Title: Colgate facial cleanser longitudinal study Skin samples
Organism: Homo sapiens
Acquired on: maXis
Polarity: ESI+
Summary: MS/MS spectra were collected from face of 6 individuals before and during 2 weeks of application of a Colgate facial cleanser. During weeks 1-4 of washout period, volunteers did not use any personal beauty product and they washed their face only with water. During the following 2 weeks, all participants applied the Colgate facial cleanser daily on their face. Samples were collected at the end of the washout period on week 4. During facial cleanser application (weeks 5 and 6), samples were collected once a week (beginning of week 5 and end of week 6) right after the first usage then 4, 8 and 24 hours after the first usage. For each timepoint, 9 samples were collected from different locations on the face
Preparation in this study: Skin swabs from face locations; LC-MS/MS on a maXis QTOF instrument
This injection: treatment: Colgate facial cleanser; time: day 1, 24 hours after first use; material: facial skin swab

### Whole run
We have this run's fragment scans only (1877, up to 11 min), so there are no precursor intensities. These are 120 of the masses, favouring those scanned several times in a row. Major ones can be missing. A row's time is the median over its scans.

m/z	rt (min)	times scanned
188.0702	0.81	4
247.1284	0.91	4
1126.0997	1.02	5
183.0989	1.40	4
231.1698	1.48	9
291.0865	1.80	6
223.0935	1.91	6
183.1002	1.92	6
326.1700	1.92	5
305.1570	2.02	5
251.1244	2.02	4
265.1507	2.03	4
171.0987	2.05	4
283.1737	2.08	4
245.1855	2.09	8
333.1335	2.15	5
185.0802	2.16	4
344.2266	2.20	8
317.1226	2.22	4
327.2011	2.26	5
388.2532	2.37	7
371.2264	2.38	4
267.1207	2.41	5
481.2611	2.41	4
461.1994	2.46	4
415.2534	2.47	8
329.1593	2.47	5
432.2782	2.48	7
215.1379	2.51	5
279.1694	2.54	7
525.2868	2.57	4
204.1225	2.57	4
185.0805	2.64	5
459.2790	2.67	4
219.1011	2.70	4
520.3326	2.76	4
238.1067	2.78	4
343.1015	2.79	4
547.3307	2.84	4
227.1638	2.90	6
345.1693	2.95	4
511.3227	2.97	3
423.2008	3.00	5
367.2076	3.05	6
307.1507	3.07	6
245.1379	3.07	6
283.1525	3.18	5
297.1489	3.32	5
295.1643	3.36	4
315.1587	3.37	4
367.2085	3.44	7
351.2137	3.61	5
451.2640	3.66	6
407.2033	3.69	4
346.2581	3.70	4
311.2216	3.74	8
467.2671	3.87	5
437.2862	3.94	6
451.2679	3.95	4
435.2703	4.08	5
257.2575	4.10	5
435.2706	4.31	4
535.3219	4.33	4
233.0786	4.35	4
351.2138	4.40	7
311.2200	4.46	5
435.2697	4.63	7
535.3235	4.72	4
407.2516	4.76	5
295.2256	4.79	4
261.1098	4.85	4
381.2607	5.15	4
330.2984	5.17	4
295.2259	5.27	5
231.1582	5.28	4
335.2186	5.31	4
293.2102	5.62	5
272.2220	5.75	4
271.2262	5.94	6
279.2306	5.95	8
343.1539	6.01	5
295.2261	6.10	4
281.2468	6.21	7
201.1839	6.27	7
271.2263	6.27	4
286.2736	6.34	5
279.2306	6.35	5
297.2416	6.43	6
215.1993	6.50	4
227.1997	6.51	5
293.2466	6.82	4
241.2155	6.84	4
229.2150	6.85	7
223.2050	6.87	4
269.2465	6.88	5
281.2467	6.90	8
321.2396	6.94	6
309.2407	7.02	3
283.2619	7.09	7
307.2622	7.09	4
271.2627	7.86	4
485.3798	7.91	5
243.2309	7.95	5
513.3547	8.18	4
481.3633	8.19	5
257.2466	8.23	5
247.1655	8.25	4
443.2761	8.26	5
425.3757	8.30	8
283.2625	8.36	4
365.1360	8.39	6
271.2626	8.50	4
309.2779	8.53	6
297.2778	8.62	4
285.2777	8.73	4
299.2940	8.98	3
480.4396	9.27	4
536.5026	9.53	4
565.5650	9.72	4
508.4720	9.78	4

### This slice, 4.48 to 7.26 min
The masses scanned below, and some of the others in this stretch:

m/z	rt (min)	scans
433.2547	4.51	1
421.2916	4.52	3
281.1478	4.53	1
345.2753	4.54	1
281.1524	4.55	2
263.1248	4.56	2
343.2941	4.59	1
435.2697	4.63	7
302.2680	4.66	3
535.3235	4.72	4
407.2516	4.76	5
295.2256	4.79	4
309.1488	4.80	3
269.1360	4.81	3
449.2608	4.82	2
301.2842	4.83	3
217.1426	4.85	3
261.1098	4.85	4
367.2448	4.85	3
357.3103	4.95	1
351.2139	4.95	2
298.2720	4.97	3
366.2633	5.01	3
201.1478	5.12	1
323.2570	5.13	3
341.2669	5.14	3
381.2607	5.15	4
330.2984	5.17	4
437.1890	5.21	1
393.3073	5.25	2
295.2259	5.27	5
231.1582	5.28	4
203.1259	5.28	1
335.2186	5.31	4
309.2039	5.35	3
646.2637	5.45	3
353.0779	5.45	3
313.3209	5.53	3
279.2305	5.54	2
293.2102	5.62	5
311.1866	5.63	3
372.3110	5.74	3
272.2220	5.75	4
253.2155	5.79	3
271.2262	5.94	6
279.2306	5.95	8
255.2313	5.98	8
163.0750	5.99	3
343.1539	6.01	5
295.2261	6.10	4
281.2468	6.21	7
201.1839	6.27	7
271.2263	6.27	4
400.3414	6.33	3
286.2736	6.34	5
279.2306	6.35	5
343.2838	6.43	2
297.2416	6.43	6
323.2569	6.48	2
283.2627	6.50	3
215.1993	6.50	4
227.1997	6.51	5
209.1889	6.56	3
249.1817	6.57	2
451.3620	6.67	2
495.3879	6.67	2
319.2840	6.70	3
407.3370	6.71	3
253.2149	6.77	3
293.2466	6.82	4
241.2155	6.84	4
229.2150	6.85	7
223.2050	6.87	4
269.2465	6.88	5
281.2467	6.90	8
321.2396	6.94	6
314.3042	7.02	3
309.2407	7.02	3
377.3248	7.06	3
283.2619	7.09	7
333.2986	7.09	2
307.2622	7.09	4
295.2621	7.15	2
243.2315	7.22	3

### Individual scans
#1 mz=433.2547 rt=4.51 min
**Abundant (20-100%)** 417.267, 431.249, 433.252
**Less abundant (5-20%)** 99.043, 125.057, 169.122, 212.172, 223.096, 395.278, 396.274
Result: Best ion formula, uncertain: C23H38NaO6+. This ion alone may not settle the call.

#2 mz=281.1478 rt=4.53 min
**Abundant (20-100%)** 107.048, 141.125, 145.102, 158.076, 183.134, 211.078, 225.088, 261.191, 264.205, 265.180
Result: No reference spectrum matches. Formula: undetermined.

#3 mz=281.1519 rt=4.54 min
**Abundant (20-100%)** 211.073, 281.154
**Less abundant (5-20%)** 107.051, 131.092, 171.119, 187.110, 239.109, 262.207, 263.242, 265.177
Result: Best ion formula, uncertain: C19H21O2+. This scan alone may not settle the call. Some main peaks are unassigned, so the spectrum may be mixed.

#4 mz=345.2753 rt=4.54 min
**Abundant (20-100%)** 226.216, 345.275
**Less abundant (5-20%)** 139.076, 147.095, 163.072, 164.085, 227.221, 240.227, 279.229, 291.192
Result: [M+H]+ of C18H36N2O4; a weak lead is CCCCCCCCCCCC(=O)NCCN(CCO)CC(=O)O or something close to it. This scan alone may not settle the call.
Peaks: 139.076: C8H11O2+; 163.072: C5H11N2O4+ loss of C13H26; 226.216: C14H28NO+ loss of C4H9NO3; 279.229: C13H31N2O4+ loss of C5H6; 345.275: precursor

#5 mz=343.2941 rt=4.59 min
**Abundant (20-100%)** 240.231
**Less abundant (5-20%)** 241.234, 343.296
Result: Ion formula C19H39N2O3+; adduct and structure open.
Peaks: 240.231: C15H30NO+ loss of C4H9NO2; 343.296: precursor

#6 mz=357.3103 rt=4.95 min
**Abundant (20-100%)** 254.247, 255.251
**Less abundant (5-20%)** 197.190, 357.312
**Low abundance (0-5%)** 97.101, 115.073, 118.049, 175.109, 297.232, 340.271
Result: Likely formula C20H40N2O3 ([M+H]+, ion C20H41N2O3+). Likely class: Carboxylic acids and derivatives.
Peaks: 118.049: C4H8NO3+; 175.109: C7H15N2O3+ loss of C13H26; 197.190: C13H25O+ loss of C7H16N2O2; 254.247: C16H32NO+ loss of C4H9NO2; 357.312: precursor
Chance of each structure for C20H40N2O3 [M+H]+: carboxymethyl-dimethyl-[3-(tridecanoylamino)propyl]azanium, CCCCCCCCCCCCC(=O)NCCC[N+](C)(C)CC(=O)[O-]: 0.29; carboxymethyl-[4-(dodecylamino)-4-oxobutyl]-dimethylazanium, CCCCCCCCCCCCNC(=O)CCC[N+](C)(C)CC(=O)[O-]: 0.04; other: 0.67

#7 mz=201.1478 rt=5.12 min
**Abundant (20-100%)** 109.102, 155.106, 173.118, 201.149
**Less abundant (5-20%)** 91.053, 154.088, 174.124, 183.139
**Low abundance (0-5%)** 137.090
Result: Ion formula C11H21O3+; adduct and structure open.
Peaks: 91.053: C7H7+; 109.102: C8H13+ loss of C3H8O3; 155.106: C9H15O2+ loss of C2H6O; 173.118: C9H17O3+ loss of C2H4; 183.139: C11H19O2+ loss of H2O; 201.149: precursor

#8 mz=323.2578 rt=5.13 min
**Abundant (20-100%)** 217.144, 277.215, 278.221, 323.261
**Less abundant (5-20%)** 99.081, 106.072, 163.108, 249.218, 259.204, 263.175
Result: Ion formula C20H35O3+; adduct and structure open.
Peaks: 99.081: C6H11O+; 259.204: C18H27O+; 277.215: C18H29O2+ loss of C2H6O; 323.261: precursor

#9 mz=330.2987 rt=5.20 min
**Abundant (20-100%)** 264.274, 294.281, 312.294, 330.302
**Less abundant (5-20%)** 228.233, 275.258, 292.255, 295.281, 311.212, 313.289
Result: Ion formula C19H40NO3+; adduct and structure open.
Peaks: 228.233: C14H30NO+ loss of C5H10O2; 275.258: C16H35O3+ loss of C3H5N; 294.281: C19H36NO+ loss of 2 H2O; 330.302: precursor

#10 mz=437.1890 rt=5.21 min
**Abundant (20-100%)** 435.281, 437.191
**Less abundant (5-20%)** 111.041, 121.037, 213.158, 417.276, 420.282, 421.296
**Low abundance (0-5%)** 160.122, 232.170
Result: Best ion formula, uncertain: C24H30NaO6+. This scan alone may not settle the call.

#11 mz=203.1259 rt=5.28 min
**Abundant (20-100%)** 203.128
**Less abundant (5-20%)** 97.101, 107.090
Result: Likely formula C10H18O4 ([M+H]+, ion C10H19O4+). This scan alone may not settle the call.
Peaks: 97.101: C7H13+ loss of C3H6O4; 203.128: precursor
Chance of each structure for C10H18O4 [M+H]+: COC(=O)CCCCCCCC(=O)O: 0.23; other: 0.77

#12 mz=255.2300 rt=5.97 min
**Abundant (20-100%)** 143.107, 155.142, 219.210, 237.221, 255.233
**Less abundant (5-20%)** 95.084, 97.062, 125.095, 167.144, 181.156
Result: Ion formula C16H31O2+; adduct and structure open.
Peaks: 125.095: C8H13O+ loss of C8H18O; 143.107: C8H15O2+ loss of C8H16; 155.142: C10H19O+ loss of C6H12O; 167.144: C11H19O+ loss of C5H12O; 219.210: C16H27+ loss of 2 H2O; 237.221: C16H29O+ loss of H2O; 255.233: precursor

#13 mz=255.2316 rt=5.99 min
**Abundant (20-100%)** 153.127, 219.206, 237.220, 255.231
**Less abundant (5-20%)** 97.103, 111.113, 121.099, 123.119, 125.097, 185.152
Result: Ion formula C16H31O2+; adduct and structure open. Likely class: Lactones.
Peaks: 125.097: C8H13O+ loss of C8H18O; 153.127: C10H17O+ loss of C6H14O; 237.220: C16H29O+ loss of H2O; 255.231: precursor
Chance of each structure for C16H30O2 [M+H]+: 5-Dodecyldihydro-2(3H)-furanone, CCCCCCCCCCCCC1CCC(=O)O1: 0.18; 5-hexadecanolide, CCCCCCCCCCCC1CCCC(=O)O1: 0.10; other: 0.72

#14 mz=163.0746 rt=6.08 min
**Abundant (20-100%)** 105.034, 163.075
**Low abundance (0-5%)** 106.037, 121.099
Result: Ion formula C10H11O2+; adduct and structure open. May be an in-source fragment.
Peaks: 105.034: C7H5O+ loss of C3H6O; 163.075: precursor

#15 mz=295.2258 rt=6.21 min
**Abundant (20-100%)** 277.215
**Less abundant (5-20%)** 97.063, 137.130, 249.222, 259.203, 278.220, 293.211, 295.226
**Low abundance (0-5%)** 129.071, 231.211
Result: Likely formula C18H30O3 ([M+H]+, ion C18H31O3+).
Peaks: 129.071: C10H9+; 231.211: C17H27+ loss of CH2O2 + H2O; 249.222: C17H29O+ loss of CH2O2; 277.215: C18H29O2+ loss of H2O; 295.226: precursor

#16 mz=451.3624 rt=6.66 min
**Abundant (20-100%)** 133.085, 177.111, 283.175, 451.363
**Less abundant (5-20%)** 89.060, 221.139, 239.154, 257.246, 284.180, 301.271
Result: Ion formula C24H51O7+; adduct and structure open. Likely class: Organooxygen compounds.
Peaks: 257.246: C16H33O2+ loss of C8H18O5; 283.175: C12H27O7+ loss of C12H24; 451.363: precursor

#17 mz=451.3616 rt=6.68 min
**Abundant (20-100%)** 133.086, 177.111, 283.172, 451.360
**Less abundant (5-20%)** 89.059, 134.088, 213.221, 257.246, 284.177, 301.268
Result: Likely formula C24H50O7 ([M+H]+, ion C24H51O7+).
Peaks: 213.221: C14H29O+; 257.246: C16H33O2+ loss of C8H18O5; 451.360: precursor
Chance of each structure for C24H50O7 [M+H]+: Hexaethylene glycol monododecyl ether, CCCCCCCCCCCCOCCOCCOCCOCCOCCOCCO: 0.46; other: 0.54

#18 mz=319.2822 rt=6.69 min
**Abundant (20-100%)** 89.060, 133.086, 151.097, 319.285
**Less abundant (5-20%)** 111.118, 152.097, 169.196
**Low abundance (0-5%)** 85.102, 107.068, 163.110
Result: Ion formula C18H39O4+; adduct and structure open. May be an in-source fragment.
Peaks: 111.118: C8H15+; 151.097: C6H15O4+ loss of C12H24; 169.196: C12H25+ loss of C6H14O4; 319.285: precursor

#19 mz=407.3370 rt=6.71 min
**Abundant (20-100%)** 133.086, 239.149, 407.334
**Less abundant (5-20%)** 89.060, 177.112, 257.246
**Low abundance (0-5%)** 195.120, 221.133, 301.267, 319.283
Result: Formula C22H46O6, ion [M+H]+. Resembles Laureth-5 (CCCCCCCCCCCCOCCOCCOCCOCCOCCO) but not peak for peak; possibly an isomer. The spectrum does not place double bonds or branches.
Peaks: 239.149: C10H23O6+ loss of C12H24; 407.334: precursor

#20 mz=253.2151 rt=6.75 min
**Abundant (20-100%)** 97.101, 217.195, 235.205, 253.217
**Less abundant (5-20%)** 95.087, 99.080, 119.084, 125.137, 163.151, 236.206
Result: Ion formula C16H29O2+; adduct and structure open.
Peaks: 97.101: C7H13+ loss of C9H16O2; 99.080: C6H11O+ loss of C10H18O; 119.084: C9H11+; 217.195: C16H25+ loss of 2 H2O; 235.205: C16H27O+ loss of H2O; 253.217: precursor

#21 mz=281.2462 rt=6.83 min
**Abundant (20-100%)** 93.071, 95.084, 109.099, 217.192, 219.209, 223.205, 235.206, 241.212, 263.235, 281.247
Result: Ion formula C18H33O2+; adduct and structure open.
Peaks: 93.071: C7H9+ loss of C11H24O2; 95.084: C7H11+ loss of C11H22O2; 219.209: C16H27+ loss of C2H6O2; 223.205: C15H27O+ loss of C3H6O; 235.206: C16H27O+ loss of C2H6O; 263.235: C18H31O+ loss of H2O; 281.247: precursor

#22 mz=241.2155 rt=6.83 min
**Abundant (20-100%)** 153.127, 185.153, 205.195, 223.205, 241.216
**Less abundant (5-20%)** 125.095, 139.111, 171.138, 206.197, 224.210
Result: Likely formula C15H28O2 ([M+H]+, ion C15H29O2+).
Peaks: 125.095: C8H13O+ loss of C7H16O; 139.111: C9H15O+ loss of C6H14O; 153.127: C10H17O+ loss of C5H12O; 171.138: C10H19O2+ loss of C5H10; 185.153: C11H21O2+ loss of C4H8; 205.195: C15H25+ loss of 2 H2O; 223.205: C15H27O+ loss of H2O; 241.216: precursor

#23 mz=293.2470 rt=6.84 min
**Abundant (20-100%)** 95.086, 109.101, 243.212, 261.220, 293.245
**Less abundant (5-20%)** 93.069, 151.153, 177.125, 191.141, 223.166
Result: Ion formula C19H33O2+; adduct and structure open. Likely class: Fatty Acyls.
Peaks: 93.069: C7H9+; 95.086: C7H11+ loss of C12H22O2; 109.101: C8H13+ loss of C11H20O2; 243.212: C18H27+; 261.220: C18H29O+ loss of CH4O; 293.245: precursor

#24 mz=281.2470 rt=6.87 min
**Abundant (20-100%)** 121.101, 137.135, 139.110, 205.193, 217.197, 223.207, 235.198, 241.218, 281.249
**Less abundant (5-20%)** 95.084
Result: Ion formula C18H33O2+; adduct and structure open.
Peaks: 95.084: C7H11+ loss of C11H22O2; 121.101: C9H13+ loss of C9H20O2; 139.110: C9H15O+ loss of C9H18O; 205.193: C15H25+ loss of C3H8O2; 223.207: C15H27O+ loss of C3H6O; 241.218: C15H29O2+ loss of C3H4; 281.249: precursor
Chance of each structure for C18H32O2 [M+H]+: prop-2-enyl pentadec-9-enoate, C=CCOC(=O)CCCCCCCC=CCCCCC: 0.06; 3,7-Dimethyl-2,6-octadienyl octanoate, CCCCCCCC(=O)OCC=C(C)CCC=C(C)C: 0.04; other: 0.90

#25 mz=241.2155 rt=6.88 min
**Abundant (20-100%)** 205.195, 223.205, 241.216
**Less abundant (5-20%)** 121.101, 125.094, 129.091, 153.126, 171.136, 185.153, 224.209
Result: Likely formula C15H28O2 ([M+H]+, ion C15H29O2+).
Peaks: 121.101: C9H13+; 129.091: C7H13O2+ loss of C8H16; 171.136: C10H19O2+ loss of C5H10; 185.153: C11H21O2+ loss of C4H8; 205.195: C15H25+ loss of 2 H2O; 223.205: C15H27O+ loss of H2O; 241.216: precursor

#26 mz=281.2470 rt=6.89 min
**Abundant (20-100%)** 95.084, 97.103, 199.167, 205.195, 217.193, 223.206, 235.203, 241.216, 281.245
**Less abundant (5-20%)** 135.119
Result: Ion formula C18H33O2+; adduct and structure open. Likely class: Fatty Acyls.
Peaks: 95.084: C7H11+ loss of C11H22O2; 205.195: C15H25+ loss of C3H8O2; 217.193: C16H25+; 223.206: C15H27O+ loss of C3H6O; 241.216: C15H29O2+ loss of C3H4; 281.245: precursor

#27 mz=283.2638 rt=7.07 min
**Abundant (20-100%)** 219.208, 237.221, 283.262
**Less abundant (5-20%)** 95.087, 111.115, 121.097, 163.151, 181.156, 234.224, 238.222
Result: Likely the lipid FA 16:1 ethyl ester (C18H34O2, [M+H]+).

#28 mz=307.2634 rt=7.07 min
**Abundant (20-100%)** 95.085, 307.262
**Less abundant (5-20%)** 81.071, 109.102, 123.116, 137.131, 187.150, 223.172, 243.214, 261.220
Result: A weak lead: FA 18:3 ethyl ester, C20H34O2, [M+H]+.

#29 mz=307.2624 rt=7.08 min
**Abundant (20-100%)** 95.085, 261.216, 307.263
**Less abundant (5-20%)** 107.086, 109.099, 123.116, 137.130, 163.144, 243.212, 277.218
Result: A weak lead: FA 18:3 ethyl ester, C20H34O2, [M+H]+.
Peaks: 95.085: C7H11+; 107.086: C8H11+; 123.116: C9H15+ loss of C11H20O2; 243.212: C18H27+; 277.218: C18H29O2+ loss of C2H6; 307.263: precursor

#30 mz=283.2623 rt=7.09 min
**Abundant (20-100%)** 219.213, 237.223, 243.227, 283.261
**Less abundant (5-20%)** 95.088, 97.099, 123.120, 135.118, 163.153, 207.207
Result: Ion formula C18H35O2+; adduct and structure open.

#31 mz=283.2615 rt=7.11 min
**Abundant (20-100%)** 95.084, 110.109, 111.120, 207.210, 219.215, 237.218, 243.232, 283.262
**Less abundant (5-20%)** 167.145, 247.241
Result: Best ion formula, uncertain: C18H35O2+.

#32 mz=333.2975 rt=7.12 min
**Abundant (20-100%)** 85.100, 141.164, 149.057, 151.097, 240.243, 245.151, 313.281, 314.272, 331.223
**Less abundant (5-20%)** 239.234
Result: Best ion formula, uncertain: C19H41O4+. This scan alone may not settle the call.

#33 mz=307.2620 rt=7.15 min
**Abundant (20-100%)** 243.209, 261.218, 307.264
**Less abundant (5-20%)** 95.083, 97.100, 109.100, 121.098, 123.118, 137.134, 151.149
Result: Ion formula C20H35O2+; adduct and structure open.

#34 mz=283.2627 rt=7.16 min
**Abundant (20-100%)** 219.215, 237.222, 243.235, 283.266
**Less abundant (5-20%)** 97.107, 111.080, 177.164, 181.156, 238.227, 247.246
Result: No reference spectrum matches. Formula: undetermined. Neutral losses: C2H6O to 237.222.

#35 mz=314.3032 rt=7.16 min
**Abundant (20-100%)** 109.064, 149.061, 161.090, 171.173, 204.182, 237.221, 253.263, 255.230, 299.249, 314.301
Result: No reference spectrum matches. Formula: undetermined. Neutral losses: C3H9N to 255.230.

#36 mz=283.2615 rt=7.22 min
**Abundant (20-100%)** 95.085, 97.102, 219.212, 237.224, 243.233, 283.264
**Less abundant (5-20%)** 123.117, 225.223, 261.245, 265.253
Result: Ion formula C18H35O2+; adduct and structure open. Likely class: Fatty Acyls.
Peaks: 95.085: C7H11+ loss of C11H24O2; 97.102: C7H13+ loss of C11H22O2; 123.117: C9H15+ loss of C9H20O2; 219.212: C16H27+; 225.223: C15H29O+ loss of C3H6O; 243.233: C15H31O2+ loss of C3H4; 265.253: C18H33O+ loss of H2O; 283.264: precursor

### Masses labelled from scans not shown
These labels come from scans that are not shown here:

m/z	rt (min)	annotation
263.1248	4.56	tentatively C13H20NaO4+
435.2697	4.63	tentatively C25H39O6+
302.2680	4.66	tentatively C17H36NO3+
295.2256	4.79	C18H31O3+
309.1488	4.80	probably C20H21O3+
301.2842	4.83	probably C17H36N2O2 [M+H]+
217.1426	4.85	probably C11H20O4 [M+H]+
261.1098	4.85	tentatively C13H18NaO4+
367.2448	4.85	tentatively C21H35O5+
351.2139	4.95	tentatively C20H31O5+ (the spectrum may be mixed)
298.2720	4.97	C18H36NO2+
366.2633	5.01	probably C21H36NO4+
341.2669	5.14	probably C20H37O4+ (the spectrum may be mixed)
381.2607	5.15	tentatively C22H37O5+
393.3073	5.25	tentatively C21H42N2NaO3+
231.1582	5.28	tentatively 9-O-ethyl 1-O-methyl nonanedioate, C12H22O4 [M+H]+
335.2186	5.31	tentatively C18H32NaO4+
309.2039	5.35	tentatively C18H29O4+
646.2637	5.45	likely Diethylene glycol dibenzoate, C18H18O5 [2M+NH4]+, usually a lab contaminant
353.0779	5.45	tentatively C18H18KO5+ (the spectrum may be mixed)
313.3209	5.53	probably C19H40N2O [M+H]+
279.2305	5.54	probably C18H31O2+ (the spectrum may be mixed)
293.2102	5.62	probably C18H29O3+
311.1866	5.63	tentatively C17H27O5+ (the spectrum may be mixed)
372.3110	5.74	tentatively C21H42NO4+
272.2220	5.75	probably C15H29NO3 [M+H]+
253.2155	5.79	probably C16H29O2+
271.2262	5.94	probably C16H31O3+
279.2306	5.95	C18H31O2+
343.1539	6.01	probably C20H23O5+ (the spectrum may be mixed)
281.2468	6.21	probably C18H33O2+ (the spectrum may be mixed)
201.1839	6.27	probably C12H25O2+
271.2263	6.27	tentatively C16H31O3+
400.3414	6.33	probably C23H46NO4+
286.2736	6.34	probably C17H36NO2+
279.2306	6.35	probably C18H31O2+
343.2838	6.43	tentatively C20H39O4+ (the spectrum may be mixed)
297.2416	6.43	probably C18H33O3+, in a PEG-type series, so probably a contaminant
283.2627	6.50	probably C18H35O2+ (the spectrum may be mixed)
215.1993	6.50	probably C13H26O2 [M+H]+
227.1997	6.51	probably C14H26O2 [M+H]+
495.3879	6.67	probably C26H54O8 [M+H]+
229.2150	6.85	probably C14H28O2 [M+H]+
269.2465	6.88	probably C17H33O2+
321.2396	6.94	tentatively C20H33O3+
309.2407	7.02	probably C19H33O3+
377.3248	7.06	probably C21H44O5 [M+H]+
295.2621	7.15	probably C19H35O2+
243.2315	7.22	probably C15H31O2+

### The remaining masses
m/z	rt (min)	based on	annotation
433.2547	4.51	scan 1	tentatively C23H38NaO6+
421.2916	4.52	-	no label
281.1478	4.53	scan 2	no label
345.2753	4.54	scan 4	tentatively CCCCCCCCCCCC(=O)NCCN(CCO)CC(=O)O or an isomer, C18H36N2O4 [M+H]+, usually a lab contaminant
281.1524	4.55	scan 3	tentatively C19H21O2+ (the spectrum may be mixed)
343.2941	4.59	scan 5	C19H39N2O3+
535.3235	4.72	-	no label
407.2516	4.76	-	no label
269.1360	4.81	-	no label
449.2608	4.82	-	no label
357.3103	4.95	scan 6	probably C20H40N2O3 [M+H]+
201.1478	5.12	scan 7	C11H21O3+
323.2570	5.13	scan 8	C20H35O3+
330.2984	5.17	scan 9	C19H40NO3+
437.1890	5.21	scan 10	tentatively C24H30NaO6+
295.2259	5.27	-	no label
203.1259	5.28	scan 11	probably C10H18O4 [M+H]+
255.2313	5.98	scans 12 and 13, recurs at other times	C16H31O2+ (perhaps background, or a peak's tail)
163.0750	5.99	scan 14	C10H11O2+
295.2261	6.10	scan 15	probably C18H30O3 [M+H]+
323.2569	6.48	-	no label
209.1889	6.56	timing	probably [M+H-H2O]+ of the molecule that gives 227.1997 (C14H26O2)
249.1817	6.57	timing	probably [M+Na]+ of the molecule that gives 227.1997 (C14H26O2)
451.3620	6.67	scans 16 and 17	probably C24H50O7 [M+H]+
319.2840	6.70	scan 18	C18H39O4+
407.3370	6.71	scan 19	tentatively Laureth-5 or an isomer, C22H46O6 [M+H]+, usually a lab contaminant
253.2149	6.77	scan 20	C16H29O2+, in a PEG-type series, so probably a contaminant
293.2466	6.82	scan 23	C19H33O2+
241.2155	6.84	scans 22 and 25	probably C15H28O2 [M+H]+
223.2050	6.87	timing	probably [M+H-H2O]+ of the molecule that gives 241.2155 (C15H28O2)
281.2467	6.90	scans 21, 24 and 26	C18H33O2+
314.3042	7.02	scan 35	no label
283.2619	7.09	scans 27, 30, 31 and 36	likely FA 16:1 ethyl ester, C18H34O2 [M+H]+
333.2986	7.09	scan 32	tentatively C19H41O4+
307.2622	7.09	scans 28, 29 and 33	tentatively FA 18:3 ethyl ester, C20H34O2 [M+H]+

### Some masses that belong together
- At 6.51 min, 3 masses probably come from one molecule, C14H26O2: 227.1997 [M+H]+, 249.1817 [M+Na]+ and 209.1889 [M+H-H2O]+.
- At 6.84 min, 2 masses probably come from one molecule, C15H28O2: 241.2155 [M+H]+ and 223.2050 [M+H-H2O]+.